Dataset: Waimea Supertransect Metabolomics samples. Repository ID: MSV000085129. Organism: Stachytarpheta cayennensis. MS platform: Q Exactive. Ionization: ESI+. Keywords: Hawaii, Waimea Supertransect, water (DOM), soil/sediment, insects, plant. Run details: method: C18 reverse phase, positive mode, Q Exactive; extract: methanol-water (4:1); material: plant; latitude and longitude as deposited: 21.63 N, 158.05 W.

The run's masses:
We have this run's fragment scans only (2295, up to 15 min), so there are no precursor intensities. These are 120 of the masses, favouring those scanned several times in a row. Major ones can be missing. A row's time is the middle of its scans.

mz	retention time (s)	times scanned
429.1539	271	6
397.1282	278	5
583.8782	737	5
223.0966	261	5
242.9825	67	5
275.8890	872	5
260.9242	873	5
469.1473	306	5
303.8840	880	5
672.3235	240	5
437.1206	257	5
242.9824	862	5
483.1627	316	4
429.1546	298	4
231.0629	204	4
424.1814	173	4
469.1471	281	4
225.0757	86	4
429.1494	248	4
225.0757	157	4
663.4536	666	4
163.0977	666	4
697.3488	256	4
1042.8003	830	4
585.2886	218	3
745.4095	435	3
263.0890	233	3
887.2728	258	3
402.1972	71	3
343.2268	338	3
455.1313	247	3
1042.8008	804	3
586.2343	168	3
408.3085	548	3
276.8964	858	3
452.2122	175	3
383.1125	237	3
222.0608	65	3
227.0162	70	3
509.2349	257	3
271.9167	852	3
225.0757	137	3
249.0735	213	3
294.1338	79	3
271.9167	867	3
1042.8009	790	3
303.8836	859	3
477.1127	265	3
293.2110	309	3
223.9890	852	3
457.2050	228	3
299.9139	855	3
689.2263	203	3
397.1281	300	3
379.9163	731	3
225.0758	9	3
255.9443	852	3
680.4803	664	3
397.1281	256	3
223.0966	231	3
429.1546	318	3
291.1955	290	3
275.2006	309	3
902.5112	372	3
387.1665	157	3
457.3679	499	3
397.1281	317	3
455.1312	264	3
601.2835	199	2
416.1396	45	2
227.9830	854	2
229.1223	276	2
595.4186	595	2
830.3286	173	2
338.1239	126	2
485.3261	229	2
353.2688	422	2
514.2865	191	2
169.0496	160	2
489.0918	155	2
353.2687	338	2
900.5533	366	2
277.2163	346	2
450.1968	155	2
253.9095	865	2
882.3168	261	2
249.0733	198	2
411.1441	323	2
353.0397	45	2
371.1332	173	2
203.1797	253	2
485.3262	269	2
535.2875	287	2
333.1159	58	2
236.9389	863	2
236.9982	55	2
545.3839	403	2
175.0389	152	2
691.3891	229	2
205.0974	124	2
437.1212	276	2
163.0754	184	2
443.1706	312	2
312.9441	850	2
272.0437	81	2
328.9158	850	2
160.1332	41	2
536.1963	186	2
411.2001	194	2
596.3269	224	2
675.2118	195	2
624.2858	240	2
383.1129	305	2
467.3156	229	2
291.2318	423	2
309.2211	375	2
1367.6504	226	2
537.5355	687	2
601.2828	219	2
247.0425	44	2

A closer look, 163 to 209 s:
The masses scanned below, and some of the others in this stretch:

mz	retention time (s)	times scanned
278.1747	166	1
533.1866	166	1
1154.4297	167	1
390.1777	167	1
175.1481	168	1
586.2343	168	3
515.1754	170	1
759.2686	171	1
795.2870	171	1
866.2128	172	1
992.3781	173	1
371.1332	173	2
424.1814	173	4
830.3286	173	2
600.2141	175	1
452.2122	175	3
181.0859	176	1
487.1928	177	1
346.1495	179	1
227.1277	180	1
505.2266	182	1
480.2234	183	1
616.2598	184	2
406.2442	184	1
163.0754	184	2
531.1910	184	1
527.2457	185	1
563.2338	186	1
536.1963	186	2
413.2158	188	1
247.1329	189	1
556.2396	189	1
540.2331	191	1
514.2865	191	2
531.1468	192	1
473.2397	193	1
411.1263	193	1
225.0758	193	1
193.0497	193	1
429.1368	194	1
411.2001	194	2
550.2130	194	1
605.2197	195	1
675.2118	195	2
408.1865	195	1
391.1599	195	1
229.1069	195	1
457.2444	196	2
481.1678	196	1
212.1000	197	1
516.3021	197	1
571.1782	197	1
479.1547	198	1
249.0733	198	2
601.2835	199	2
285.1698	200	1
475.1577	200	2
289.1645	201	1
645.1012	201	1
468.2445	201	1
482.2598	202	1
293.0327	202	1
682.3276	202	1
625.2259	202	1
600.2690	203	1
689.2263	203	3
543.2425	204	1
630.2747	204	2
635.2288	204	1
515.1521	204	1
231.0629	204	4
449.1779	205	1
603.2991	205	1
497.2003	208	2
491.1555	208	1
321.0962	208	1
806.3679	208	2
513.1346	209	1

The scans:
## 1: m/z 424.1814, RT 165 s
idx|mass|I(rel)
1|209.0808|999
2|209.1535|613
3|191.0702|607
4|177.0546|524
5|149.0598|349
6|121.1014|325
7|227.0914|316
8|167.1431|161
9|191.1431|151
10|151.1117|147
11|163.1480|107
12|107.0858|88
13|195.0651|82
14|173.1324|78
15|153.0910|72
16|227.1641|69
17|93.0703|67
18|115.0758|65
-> Assigned product ions: 209.1535 C13H21O2+, 209.0808 C11H13O4+, 191.0702 C11H11O3+. C17H30NO11+; most likely C17H26O11 as [M+NH4]+. No structure assigned. Likely class: Prenol lipids.
Possible structures for C17H26O11 [M+NH4]+ (probability):
  Ipolamiide, COC(=O)C1=COC(OC2OC(CO)C(O)C(O)C2O)C2C(C)(O)CCC12O (10%)
  Shanzhiside methyl ester, COC(=O)C1=COC(OC2OC(CO)C(O)C(O)C2O)C2C1C(O)CC2(C)O (5%)
  5,9-epi-penstemoside, COC(=O)C1=COC(OC2OC(CO)C(O)C(O)C2O)C2C(C)CC(O)C12O (5%)
  COC(=O)C1=COC(OC2OC(CO)C(O)C(O)C2O)C2C(C)C(O)CC12O (3%)
  other (77%)

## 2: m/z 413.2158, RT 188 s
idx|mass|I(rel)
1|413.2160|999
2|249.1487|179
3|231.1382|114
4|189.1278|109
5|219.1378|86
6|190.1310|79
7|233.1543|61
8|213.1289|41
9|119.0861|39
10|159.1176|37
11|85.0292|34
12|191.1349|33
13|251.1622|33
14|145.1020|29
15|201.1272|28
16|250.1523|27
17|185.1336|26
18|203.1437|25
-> Mass differences fit C6H10O5 to 251.1622. Fragments with one fitting formula: 159.1176 C12H15+, 119.0861 C9H11+. No formula scored well. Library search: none.

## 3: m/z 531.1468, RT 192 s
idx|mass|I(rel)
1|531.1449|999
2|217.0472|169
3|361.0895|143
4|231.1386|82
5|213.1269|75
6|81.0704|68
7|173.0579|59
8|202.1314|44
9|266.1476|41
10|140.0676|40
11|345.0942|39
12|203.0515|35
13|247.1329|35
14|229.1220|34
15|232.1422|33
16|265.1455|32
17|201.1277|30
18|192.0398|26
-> Fragments with one fitting formula: 81.0704 C6H9+. No formula scored well. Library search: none.

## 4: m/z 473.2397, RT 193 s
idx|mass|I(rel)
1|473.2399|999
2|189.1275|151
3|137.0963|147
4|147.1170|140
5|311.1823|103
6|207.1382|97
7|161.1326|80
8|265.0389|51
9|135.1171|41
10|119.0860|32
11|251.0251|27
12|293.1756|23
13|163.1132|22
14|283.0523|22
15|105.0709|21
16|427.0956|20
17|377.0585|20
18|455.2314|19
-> Mass differences fit C6H12O6 to 293.1756. Fragments with one fitting formula: 161.1326 C12H17+, 147.1170 C11H15+, 137.0963 C9H13O+, 135.1171 C10H15+, 119.0860 C9H11+. No formula scored well. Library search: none.

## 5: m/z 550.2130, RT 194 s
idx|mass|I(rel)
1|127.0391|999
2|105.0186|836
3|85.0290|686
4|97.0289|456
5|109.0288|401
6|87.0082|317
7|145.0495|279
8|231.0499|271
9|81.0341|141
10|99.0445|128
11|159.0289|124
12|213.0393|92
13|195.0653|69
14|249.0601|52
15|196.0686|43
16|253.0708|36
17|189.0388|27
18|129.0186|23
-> Fragment formulas: 127.0391 C6H7O3+, 105.0186 C3H5O4+, 85.0290 C4H5O2+. C23H36NO14+; most likely C23H32O14 as [M+NH4]+. No structure assigned. Likely class: Organooxygen compounds.

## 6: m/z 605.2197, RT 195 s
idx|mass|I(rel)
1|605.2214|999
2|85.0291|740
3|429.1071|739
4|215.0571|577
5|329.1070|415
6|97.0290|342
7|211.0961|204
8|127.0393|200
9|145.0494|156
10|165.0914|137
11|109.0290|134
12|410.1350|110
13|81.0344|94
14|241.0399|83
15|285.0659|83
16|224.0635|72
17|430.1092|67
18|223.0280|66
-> Fragments with one fitting formula: 165.0914 C10H13O2+, 127.0393 C6H7O3+, 109.0290 C6H5O2+, 97.0290 C5H5O2+, 85.0291 C4H5O2+. No formula scored well. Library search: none.

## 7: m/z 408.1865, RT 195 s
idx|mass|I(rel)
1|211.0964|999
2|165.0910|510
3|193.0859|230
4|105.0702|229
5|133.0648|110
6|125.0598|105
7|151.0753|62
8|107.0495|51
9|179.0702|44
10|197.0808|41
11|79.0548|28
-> Fragments: 211.0964 C11H15O4+, 193.0859 C11H13O3+, 165.0910 C10H13O2+. C17H30NO10+; most likely C17H26O10 as [M+NH4]+. No structure assigned. Likely class: Prenol lipids.
Possible structures for C17H26O10 [M+NH4]+ (probability):
  Mussaenoside, COC(=O)C1=COC(OC2OC(CO)C(O)C(O)C2O)C2C1CCC2(C)O (13%)
  COC(=O)C1COC(OC2OC(CO)C(O)C(O)C2O)C2C(CO)=CCC12 (9%)
  other (78%)

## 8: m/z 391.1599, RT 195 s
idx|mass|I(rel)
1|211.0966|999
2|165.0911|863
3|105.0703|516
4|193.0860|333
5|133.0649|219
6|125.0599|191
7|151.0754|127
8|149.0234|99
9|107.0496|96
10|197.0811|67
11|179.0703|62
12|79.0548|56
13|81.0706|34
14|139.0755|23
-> Appears at about the same time as scan 7, and together they fit one molecule, C17H26O10, as [M+NH4]+ there and [M+H]+ here. That would make the ion C17H27O10+.
Possible structures for C17H26O10 [M+H]+ (probability):
  Mussaenoside, COC(=O)C1=COC(OC2OC(CO)C(O)C(O)C2O)C2C1CCC2(C)O (17%)
  COC(=O)C1COC(OC2OC(CO)C(O)C(O)C2O)C2C(CO)=CCC12 (8%)
  COC(=O)C1COC(=O)C2C(C)CC(OC3OC(CO)C(O)C(O)C3O)C12 (5%)
  COC(=O)C1=COC(OCC2OC(O)C(O)C(O)C2O)C2C1CCC2(C)O (5%)
  other (65%)

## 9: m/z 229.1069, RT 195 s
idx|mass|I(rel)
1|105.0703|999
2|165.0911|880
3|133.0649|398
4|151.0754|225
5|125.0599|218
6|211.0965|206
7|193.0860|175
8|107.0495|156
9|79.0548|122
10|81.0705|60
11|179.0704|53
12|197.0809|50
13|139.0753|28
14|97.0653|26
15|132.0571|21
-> Fragments: 165.0911 C10H13O2+, 105.0703 C8H9+. C11H17O5+; most likely C11H16O5 as [M+H]+. No structure assigned.
Possible structures for C11H16O5 [M+H]+ (probability):
  COC(=O)C1C(O)CCC2C(C)OC(=O)C21 (8%)
  COC(=O)C1COC(=O)C2C(C)C(O)CC12 (4%)
  other (88%)

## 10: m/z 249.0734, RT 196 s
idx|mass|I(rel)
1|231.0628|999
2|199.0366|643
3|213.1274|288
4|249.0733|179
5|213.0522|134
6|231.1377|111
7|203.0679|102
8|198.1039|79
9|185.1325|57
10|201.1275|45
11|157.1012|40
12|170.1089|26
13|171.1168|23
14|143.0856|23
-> Assigned product ions: 231.0628 C11H12NaO4+, 203.0679 C10H12NaO3+. Composition C11H14NaO5+; not identified further. Likely class: Prenol lipids. May be an in-source fragment.

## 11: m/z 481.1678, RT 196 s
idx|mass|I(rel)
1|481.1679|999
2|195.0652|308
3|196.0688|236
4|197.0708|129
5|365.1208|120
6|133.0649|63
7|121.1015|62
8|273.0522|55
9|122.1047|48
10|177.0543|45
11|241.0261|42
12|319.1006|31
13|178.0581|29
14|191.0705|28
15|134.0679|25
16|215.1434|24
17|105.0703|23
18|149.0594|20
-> Fragments with one fitting formula: 121.1015 C9H13+, 105.0703 C8H9+. No formula scored well. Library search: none.

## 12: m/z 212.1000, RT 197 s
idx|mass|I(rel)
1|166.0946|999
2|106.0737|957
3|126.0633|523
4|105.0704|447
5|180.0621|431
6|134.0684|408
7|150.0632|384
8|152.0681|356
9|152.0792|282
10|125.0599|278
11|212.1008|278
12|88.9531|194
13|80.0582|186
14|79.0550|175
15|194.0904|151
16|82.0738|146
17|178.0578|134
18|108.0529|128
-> Mass differences fit H2O to 194.0904, CH2O2 to 166.0946, C2H4O2 to 152.0792, C5H8O4 to 80.0582. Composition C11H15O4+; not identified further. The selected precursor is its M+1 isotope peak.

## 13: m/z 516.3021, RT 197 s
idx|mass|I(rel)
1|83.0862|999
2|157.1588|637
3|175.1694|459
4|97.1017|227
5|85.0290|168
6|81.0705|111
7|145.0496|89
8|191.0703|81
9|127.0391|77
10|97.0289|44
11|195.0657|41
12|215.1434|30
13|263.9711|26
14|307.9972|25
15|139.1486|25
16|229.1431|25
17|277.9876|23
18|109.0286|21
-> C22H46NO12+; most likely C22H42O12 as [M+NH4]+. No structure assigned. Likely class: Fatty Acyls.

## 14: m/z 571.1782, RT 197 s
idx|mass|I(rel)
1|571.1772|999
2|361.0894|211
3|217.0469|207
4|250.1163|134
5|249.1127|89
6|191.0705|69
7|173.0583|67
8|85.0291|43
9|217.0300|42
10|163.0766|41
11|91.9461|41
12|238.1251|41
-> Assigned ions: 361.0894 C16H18NaO8+, 249.1127 C14H17O4+, 217.0469 C10H10NaO4+, 191.0705 C11H11O3+. C27H32NaO12+; most likely C27H32O12 as [M+Na]+. No structure assigned.
Possible structures for C27H32O12 [M+Na]+ (probability):
  COc1cc(C=CC(=O)OCC2OC(Oc3c(OC)cc(C=CCO)cc3OC)C(O)C(O)C2O)ccc1O (in silico) (7%)
  COc1cc(C=CC(=O)O)ccc1OCC1OC(Oc2c(OC)cc(C=CCO)cc2OC)C(O)C(O)C1O (in silico) (4%)
  other (89%)

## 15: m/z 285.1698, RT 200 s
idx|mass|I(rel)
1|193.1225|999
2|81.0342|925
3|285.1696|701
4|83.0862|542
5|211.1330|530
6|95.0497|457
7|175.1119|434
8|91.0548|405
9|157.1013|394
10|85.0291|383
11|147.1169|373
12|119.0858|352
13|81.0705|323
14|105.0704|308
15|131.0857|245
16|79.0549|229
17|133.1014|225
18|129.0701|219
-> Assigned ions: 193.1225 C12H17O2+, 83.0862 C6H11+, 81.0342 C5H5O+. Composition C15H25O5+; not identified further.

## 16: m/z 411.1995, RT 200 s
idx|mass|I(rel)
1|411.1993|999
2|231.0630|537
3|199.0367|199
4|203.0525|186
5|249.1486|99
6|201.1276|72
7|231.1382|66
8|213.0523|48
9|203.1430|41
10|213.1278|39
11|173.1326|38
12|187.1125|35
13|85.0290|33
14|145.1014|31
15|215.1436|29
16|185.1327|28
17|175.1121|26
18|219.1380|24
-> Best ion formula, uncertain: C19H32NaO8+. A better scan would help confirm this.

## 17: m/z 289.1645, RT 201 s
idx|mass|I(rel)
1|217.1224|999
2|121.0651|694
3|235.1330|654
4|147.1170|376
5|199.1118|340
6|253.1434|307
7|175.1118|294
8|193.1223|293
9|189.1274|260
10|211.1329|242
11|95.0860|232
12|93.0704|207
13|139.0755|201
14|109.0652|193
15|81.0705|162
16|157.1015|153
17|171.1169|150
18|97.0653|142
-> Assigned ions: 253.1434 C14H21O4+, 235.1330 C14H19O3+, 217.1224 C14H17O2+, 199.1118 C14H15O+, 147.1170 C11H15+, 121.0651 C8H9O+. C14H25O6+; most likely C14H24O6 as [M+H]+. No structure assigned.
Possible structures for C14H24O6 [M+H]+ (probability):
  3,10-dihydroxy-4,9-dimethyldodec-6-enedioic acid, CC(CC=CCC(C)C(O)CC(=O)O)C(O)CC(=O)O (30%)
  other (70%)

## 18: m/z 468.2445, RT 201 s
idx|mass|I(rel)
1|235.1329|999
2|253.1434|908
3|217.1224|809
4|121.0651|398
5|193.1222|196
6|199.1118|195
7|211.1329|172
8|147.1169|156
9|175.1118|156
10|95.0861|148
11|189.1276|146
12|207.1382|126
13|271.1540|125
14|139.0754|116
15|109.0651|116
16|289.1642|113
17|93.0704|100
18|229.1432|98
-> Fragments: 253.1434 C14H21O4+, 235.1329 C14H19O3+, 217.1224 C14H17O2+, 121.0651 C8H9O+. C20H38NO11+; most likely C20H34O11 as [M+NH4]+. No structure assigned.

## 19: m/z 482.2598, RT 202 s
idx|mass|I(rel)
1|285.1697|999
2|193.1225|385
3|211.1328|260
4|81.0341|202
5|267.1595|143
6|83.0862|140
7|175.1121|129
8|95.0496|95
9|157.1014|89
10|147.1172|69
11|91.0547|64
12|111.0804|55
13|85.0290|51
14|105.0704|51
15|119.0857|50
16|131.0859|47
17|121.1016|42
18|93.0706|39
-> Assigned ions: 285.1697 C15H25O5+, 211.1328 C12H19O3+, 193.1225 C12H17O2+, 175.1121 C12H15O+, 83.0862 C6H11+, 81.0341 C5H5O+. C21H40NO11+; most likely C21H36O11 as [M+NH4]+. No structure assigned.

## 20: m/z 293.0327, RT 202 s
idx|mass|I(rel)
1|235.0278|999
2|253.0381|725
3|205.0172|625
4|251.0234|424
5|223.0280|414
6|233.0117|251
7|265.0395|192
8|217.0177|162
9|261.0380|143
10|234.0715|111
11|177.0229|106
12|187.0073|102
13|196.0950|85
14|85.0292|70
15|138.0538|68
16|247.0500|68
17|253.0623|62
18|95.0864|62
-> Mass differences fit C2H2O to 251.0234, C2H4O2 to 233.0117. No formula scored well. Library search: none.

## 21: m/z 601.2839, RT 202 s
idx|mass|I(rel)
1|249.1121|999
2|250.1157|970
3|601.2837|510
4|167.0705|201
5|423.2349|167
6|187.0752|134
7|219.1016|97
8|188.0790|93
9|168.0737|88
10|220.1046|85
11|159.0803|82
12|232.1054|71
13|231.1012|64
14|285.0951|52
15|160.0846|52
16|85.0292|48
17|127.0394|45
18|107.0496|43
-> Peaks explained: 423.2349 C21H36NaO7+, 249.1121 C14H17O4+, 219.1016 C13H15O3+, 187.0752 C12H11O2+, 167.0705 C9H11O3+, 159.0803 C11H11O+. Best ion formula, uncertain: C27H46NaO13+.

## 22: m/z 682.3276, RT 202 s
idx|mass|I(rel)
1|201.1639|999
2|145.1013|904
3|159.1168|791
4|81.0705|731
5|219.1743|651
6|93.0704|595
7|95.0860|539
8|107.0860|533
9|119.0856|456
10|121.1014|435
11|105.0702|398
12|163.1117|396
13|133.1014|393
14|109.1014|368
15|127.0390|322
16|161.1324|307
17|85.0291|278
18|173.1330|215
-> Fragment formulas: 201.1639 C15H21+, 145.1013 C11H13+. Best ion formula, uncertain: C30H52NO16+.

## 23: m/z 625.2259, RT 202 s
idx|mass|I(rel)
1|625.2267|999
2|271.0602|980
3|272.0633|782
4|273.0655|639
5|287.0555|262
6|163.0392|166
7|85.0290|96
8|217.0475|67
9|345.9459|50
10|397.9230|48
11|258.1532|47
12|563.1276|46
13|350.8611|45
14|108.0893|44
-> Fragment formulas: 287.0555 C15H11O6+, 271.0602 C15H11O5+, 163.0392 C9H7O3+. Best ion formula, uncertain: C31H38NaO12+.

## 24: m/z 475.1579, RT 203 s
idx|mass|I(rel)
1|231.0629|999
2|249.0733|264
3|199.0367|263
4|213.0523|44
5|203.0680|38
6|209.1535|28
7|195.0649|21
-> Fragments: 249.0733 C11H14NaO5+, 231.0629 C11H12NaO4+, 213.0523 C11H10NaO3+, 199.0367 C10H8NaO3+. Composition C22H28NaO10+; not identified further. Likely class: Prenol lipids.

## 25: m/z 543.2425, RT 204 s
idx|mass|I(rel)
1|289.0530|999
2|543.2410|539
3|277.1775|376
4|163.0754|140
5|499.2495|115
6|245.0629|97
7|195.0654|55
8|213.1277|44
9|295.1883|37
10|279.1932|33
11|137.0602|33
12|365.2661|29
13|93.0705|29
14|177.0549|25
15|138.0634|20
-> Peaks explained: 289.0530 C9H14NaO9+, 277.1775 C15H26NaO3+. C24H40NaO12+; most likely C24H40O12 as [M+Na]+. No structure assigned.

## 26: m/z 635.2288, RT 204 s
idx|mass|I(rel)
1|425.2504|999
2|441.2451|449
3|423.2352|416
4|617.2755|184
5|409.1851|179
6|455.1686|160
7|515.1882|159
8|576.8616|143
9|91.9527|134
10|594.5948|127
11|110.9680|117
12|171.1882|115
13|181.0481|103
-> Composition C29H40NaO14+; not identified further. Another ion of the same compound would help confirm this.

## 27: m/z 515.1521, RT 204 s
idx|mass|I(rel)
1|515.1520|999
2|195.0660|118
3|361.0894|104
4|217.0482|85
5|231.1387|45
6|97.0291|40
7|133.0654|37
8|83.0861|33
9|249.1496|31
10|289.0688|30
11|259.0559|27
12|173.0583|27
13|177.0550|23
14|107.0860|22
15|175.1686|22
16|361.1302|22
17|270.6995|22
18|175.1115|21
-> Fragments with one fitting formula: 107.0860 C8H11+, 97.0291 C5H5O2+, 83.0861 C6H11+. No formula scored well. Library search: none.

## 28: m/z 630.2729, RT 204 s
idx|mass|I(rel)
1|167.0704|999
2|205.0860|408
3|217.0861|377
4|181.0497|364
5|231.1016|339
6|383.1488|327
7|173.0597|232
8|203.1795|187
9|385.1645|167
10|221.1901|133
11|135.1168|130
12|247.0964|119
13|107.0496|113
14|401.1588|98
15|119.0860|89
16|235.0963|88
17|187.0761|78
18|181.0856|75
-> Peaks explained: 217.0861 C13H13O3+, 205.0860 C12H13O3+, 167.0704 C9H11O3+. Tentatively COc1cc(C(OC)C2COC(c3cc(OC)c(O)c(OC)c3)C2COC2OC(CO)C(O)C(O)C2O)cc(OC)c1O or a related isomer (C29H40O14, [M+NH4]+). Likely class: Lignan glycosides.
Possible structures for C29H40O14 [M+NH4]+ (probability):
  COc1cc(C(OC)C2COC(c3cc(OC)c(O)c(OC)c3)C2COC2OC(CO)C(O)C(O)C2O)cc(OC)c1O (41%)
  COc1cc(C2OCC(C(OC)c3cc(OC)c(OC4OC(CO)C(O)C(O)C4O)c(OC)c3)C2CO)cc(OC)c1O (in silico) (4%)
  other (55%)

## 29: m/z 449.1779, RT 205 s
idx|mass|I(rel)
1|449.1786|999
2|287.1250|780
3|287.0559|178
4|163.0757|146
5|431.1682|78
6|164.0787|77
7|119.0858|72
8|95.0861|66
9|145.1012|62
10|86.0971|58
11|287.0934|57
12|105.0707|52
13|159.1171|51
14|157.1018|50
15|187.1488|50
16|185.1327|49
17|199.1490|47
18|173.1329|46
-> Mass differences fit C6H10O5 to 287.1250. Fragment formulas: 431.1682 C21H28NaO8+, 287.1250 C15H20NaO4+, 163.0757 C10H11O2+. C21H30NaO9+; most likely C21H30O9 as [M+Na]+. No structure assigned.

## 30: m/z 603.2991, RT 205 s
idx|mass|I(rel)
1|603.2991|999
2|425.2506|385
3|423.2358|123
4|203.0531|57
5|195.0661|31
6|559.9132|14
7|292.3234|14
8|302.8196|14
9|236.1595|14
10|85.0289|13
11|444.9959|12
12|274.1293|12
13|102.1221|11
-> Assigned product ions: 425.2506 C21H38NaO7+, 423.2358 C21H36NaO7+, 203.0531 C6H12NaO6+, 195.0661 C10H11O4+. C27H48NaO13+; most likely C27H48O13 as [M+Na]+. No structure assigned.
Possible structures for C27H48O13 [M+Na]+ (probability):
  C=CC(C)(CCC=C(C)CCC(OC1OC(CO)C(O)C(O)C1O)C(C)(C)O)OC1OC(CO)C(O)C(O)C1O (in silico) (13%)
  C=CC(C)(CCC=C(C)CCC(O)C(C)(C)OC1OC(CO)C(O)C(O)C1O)OC1OC(CO)C(O)C(O)C1O (in silico) (5%)
  other (82%)

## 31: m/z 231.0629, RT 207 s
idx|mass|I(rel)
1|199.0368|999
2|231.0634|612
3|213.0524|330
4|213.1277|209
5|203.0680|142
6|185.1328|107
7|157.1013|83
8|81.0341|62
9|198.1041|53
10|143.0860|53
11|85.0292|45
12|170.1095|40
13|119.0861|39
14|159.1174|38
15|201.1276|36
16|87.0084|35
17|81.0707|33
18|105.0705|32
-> Mass differences fit H2O to 213.0524, CO to 203.0680, CH4O to 199.0368. C11H12NaO4+; most likely C11H12O4 as [M+Na]+. No structure assigned. A better scan would help confirm this.

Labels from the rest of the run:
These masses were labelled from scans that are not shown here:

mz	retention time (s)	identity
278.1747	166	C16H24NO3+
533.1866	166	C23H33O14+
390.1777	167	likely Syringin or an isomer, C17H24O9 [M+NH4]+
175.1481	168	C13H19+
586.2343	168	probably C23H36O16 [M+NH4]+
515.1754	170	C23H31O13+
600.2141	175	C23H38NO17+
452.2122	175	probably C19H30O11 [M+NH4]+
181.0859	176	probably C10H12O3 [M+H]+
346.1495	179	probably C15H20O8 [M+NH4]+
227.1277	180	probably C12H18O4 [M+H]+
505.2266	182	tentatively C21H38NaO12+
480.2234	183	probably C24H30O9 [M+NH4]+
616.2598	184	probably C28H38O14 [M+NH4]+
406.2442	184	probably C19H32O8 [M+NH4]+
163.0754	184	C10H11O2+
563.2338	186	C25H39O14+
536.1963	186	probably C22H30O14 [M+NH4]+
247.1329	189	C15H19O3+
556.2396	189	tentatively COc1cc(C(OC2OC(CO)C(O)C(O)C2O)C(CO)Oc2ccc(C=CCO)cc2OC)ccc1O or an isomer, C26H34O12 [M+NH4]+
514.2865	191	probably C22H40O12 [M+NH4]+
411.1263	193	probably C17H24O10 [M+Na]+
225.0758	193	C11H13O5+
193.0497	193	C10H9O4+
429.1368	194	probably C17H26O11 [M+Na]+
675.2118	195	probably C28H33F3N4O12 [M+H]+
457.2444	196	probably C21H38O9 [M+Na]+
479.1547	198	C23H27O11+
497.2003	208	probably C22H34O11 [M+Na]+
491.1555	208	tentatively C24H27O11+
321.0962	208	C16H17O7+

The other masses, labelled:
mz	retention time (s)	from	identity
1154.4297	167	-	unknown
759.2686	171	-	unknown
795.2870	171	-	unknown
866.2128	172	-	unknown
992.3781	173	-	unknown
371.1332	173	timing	probably [M+H-2H2O]+ of the molecule that gives 424.1814 (C17H26O11)
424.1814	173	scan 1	probably C17H26O11 [M+NH4]+
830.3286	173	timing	probably [2M+NH4]+ of the molecule that gives 424.1814 (C17H26O11)
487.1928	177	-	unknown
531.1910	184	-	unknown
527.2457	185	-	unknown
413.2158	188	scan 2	unknown
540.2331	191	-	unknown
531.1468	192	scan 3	unknown
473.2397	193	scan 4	unknown
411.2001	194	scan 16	tentatively C19H32NaO8+
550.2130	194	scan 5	probably C23H32O14 [M+NH4]+
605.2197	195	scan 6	unknown
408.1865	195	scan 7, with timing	probably [M+NH4]+ of the molecule that gives 391.1599 (C17H26O10)
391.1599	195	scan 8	probably C17H26O10 [M+H]+
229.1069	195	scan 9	probably C11H16O5 [M+H]+
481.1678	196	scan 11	unknown
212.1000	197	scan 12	perhaps an isotope peak of C11H15O4+
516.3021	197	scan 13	probably C22H42O12 [M+NH4]+
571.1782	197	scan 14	probably C27H32O12 [M+Na]+
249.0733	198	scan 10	C11H14NaO5+
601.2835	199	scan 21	tentatively C27H46NaO13+
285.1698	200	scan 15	C15H25O5+
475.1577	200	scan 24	C22H28NaO10+
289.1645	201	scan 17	probably C14H24O6 [M+H]+
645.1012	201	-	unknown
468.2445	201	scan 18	probably C20H34O11 [M+NH4]+
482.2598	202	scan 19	probably C21H36O11 [M+NH4]+
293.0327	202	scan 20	unknown
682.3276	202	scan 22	tentatively C30H52NO16+
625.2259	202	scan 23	tentatively C31H38NaO12+
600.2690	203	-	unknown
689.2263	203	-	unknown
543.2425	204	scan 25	probably C24H40O12 [M+Na]+
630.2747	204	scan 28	tentatively COc1cc(C(OC)C2COC(c3cc(OC)c(O)c(OC)c3)C2COC2OC(CO)C(O)C(O)C2O)cc(OC)c1O or an isomer, C29H40O14 [M+NH4]+
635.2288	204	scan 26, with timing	probably [M+Na]+ of the molecule that gives 630.2747 (C29H40O14)
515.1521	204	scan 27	unknown
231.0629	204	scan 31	probably C11H12O4 [M+Na]+
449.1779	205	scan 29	probably C21H30O9 [M+Na]+
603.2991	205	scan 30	probably C27H48O13 [M+Na]+
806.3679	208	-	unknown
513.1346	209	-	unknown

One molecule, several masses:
- At 173 s, 3 masses probably come from one molecule, C17H26O11: 424.1814 [M+NH4]+, 371.1332 [M+H-2H2O]+ and 830.3286 [2M+NH4]+.
- At 195 s, 2 masses probably come from one molecule, C17H26O10: 391.1599 [M+H]+ and 408.1865 [M+NH4]+.
- At 204 s, 2 masses probably come from one molecule, tentatively COc1cc(C(OC)C2COC(c3cc(OC)c(O)c(OC)c3)C2COC2OC(CO)C(O)C(O)C2O)cc(OC)c1O or an isomer (C29H40O14): 630.2747 [M+NH4]+ and 635.2288 [M+Na]+.